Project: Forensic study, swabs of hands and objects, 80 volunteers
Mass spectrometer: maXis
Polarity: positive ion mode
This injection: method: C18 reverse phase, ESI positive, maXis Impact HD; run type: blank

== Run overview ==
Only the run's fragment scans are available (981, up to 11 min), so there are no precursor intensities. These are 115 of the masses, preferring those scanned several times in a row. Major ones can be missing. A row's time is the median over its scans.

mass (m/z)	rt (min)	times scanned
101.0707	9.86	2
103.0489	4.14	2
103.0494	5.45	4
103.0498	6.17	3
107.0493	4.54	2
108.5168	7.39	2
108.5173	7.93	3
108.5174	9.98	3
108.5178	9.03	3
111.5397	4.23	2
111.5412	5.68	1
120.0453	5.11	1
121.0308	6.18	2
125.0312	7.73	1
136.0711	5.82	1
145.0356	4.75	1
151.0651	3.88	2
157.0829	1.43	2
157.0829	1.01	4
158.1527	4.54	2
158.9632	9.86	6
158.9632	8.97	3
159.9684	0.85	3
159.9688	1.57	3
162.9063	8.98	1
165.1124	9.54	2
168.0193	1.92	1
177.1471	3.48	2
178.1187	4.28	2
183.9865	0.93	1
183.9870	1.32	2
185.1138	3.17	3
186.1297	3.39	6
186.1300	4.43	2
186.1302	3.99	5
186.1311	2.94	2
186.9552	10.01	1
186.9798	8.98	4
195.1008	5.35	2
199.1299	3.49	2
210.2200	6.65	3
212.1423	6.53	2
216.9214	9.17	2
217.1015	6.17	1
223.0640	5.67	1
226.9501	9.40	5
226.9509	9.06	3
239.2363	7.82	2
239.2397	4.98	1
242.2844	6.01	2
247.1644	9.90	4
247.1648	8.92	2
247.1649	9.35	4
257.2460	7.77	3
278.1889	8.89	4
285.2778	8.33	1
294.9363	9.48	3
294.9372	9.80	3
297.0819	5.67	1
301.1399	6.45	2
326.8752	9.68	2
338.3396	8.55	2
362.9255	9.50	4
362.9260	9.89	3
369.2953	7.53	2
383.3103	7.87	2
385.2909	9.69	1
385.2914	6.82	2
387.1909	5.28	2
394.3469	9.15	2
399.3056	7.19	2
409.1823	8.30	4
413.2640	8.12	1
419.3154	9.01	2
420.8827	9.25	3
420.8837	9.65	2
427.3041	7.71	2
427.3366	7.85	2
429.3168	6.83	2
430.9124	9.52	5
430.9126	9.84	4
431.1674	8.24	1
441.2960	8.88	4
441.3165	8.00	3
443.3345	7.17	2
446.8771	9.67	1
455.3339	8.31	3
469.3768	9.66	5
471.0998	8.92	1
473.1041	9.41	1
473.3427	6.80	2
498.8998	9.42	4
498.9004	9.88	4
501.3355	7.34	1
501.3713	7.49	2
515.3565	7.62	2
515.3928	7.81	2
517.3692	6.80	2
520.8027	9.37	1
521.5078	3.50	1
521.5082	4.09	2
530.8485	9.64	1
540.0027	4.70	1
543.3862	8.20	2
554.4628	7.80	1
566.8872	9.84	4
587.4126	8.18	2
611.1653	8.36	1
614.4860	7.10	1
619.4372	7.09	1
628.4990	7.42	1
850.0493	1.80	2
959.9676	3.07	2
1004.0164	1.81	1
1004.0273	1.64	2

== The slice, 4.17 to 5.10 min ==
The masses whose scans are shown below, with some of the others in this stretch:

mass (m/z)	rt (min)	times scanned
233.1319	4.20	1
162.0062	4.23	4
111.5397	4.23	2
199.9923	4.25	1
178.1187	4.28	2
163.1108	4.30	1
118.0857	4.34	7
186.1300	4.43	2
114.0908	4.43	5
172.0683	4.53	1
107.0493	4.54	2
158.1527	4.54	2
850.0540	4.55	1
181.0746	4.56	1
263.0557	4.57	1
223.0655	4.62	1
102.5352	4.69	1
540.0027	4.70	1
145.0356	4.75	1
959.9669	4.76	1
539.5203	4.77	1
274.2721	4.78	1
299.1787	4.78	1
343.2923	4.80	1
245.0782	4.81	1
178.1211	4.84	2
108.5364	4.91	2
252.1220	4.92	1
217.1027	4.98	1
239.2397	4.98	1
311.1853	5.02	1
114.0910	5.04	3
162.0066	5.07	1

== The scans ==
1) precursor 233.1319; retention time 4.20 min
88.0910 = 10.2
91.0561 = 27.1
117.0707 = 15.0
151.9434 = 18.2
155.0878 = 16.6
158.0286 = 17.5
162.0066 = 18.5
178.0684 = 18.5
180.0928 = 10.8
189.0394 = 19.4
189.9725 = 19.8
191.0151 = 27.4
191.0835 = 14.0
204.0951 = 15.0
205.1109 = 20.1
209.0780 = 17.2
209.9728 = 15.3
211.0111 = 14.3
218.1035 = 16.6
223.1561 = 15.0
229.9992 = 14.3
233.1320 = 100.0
Ion formula probably C18H17+. May be an in-source fragment. Some main peaks are unassigned, so the spectrum may be mixed.

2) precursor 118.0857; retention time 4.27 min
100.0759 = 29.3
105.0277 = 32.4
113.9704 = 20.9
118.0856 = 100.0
Ion formula C5H12NO2+; adduct and structure open.

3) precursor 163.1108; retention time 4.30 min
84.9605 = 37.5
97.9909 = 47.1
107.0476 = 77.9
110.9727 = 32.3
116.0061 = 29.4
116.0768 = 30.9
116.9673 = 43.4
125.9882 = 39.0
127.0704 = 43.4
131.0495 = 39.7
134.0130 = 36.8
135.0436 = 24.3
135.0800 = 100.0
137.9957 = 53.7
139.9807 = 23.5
Mass differences fit C2H4 to 135.0800, C4H8 to 107.0476.

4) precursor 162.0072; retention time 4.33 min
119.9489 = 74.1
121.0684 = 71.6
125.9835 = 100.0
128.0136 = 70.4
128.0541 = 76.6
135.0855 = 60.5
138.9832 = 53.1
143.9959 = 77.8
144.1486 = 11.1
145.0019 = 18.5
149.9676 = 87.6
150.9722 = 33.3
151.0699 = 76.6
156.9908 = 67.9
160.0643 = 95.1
Mass differences fit H2O to 143.9959.

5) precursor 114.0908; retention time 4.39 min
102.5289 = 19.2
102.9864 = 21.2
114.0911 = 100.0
Ion formula probably C6H12NO+. This scan alone may not settle the call.

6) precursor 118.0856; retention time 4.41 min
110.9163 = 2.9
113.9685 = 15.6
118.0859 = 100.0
Ion formula probably C5H12NO2+. This scan alone may not settle the call.

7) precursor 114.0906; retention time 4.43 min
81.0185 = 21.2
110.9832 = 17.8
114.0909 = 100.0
Ion formula probably C6H12NO+. This scan alone may not settle the call.

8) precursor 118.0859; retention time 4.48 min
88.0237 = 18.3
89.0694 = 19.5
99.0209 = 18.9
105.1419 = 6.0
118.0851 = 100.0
Ion formula probably C5H12NO2+.

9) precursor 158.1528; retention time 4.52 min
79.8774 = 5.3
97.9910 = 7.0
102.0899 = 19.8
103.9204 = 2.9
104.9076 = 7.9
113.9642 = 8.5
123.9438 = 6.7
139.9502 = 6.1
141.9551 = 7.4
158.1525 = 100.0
Ion formula probably C9H20NO+. This scan alone may not settle the call.

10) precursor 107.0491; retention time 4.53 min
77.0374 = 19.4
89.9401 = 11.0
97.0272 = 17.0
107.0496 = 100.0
Ion formula probably C7H7O+. May be an in-source fragment.

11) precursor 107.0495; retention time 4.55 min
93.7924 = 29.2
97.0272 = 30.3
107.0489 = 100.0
Ion formula probably C7H7O+. May be an in-source fragment.

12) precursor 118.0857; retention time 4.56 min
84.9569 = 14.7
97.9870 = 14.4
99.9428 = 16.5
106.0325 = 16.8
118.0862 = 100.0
Ion formula probably C5H12NO2+.

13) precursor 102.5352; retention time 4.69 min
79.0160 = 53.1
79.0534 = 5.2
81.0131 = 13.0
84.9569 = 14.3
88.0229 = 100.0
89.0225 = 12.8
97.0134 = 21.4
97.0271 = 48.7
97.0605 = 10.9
Unassigned.

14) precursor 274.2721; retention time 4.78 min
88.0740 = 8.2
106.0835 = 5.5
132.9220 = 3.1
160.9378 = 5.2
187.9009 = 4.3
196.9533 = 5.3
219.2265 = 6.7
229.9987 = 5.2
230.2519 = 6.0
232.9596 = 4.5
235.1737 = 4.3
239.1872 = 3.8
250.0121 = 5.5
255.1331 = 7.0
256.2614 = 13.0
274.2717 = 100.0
Likely formula C16H35NO2 ([M+H]+, ion C16H36NO2+).

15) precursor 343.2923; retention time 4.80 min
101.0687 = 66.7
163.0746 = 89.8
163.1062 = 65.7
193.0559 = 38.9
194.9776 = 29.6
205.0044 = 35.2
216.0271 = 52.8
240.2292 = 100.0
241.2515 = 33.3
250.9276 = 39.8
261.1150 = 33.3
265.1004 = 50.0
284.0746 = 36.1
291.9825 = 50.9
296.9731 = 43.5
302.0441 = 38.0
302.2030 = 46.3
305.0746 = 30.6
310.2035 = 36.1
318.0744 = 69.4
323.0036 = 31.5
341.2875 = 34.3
Ion formula probably C19H39N2O3+. This scan alone may not settle the call. Some main peaks are unassigned, so the spectrum may be mixed.

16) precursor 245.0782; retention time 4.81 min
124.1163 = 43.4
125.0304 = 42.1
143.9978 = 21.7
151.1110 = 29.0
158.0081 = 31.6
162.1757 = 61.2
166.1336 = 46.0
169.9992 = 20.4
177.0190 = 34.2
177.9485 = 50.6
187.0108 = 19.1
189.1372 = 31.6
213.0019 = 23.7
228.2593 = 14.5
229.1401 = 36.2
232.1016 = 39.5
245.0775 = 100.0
Ion formula C12H14NaO4+; adduct and structure open. This ion alone may not settle the call. Some main peaks are unassigned, so the spectrum may be mixed.

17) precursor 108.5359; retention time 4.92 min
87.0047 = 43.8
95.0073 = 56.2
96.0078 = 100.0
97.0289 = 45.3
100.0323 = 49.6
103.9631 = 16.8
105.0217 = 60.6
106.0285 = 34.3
Not annotated.

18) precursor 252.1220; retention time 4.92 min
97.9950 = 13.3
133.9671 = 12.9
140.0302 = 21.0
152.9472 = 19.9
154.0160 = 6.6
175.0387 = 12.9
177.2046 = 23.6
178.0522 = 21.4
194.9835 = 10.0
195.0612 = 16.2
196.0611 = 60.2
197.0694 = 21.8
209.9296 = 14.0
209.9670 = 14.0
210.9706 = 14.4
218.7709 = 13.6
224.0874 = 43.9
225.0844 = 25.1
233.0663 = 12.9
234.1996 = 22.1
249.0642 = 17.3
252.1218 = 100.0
Ion formula probably C13H18NO4+. This scan alone may not settle the call. Some main peaks are unassigned, so the spectrum may be mixed.

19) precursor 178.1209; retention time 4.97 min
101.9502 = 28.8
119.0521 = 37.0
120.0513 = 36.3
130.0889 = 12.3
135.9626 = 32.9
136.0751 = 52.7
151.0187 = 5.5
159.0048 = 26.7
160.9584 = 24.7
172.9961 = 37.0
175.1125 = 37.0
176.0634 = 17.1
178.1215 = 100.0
Ion formula probably C11H16NO+. This scan alone may not settle the call.

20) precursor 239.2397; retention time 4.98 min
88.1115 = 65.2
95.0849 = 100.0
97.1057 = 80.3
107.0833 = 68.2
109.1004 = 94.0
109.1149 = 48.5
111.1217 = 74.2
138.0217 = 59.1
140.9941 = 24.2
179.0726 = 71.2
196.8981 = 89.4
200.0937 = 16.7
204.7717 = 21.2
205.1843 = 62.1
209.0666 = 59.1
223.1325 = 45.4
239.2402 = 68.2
Unknown.

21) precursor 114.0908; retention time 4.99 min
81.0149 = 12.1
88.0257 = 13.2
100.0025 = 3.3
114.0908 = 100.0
Ion formula C6H12NO+; adduct and structure open.

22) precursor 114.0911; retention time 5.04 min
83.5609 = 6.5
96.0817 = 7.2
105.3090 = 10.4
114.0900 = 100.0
Ion formula C6H12NO+; adduct and structure open. This scan alone may not settle the call.

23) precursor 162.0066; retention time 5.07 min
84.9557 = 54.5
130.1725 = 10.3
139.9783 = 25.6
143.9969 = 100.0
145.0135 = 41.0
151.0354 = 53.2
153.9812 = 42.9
Mass differences fit H2O to 143.9969.

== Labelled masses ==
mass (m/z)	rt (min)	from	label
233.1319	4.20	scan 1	tentatively C18H17+ (the spectrum may be mixed)
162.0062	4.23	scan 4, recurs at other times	unknown (perhaps background, or a peak's tail)
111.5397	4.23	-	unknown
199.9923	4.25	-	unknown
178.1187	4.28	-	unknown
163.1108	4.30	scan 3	unknown
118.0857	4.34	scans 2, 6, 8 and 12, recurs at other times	probably C5H12NO2+ (perhaps background, or a peak's tail)
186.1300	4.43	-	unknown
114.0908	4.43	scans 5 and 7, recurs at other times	tentatively C6H12NO+ (perhaps background, or a peak's tail)
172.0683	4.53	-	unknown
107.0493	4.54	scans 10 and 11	tentatively C7H7O+
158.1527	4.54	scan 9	tentatively C9H20NO+
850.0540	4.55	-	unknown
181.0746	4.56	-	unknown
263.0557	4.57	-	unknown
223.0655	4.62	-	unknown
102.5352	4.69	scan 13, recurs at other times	unknown (perhaps background, or a peak's tail)
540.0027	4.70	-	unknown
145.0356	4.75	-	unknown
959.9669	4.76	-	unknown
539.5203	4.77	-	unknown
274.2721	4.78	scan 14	probably C16H35NO2 [M+H]+
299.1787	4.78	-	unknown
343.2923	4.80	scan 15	tentatively C19H39N2O3+ (the spectrum may be mixed)
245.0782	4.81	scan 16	probably C12H14NaO4+ (the spectrum may be mixed)
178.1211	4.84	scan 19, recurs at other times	tentatively C11H16NO+ (perhaps background, or a peak's tail)
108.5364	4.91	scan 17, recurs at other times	unknown (perhaps background, or a peak's tail)
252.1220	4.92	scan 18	tentatively C13H18NO4+ (the spectrum may be mixed)
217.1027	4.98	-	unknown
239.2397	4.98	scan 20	unknown
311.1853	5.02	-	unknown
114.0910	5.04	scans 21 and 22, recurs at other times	probably C6H12NO+ (perhaps background, or a peak's tail)
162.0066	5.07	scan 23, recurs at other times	unknown (perhaps background, or a peak's tail)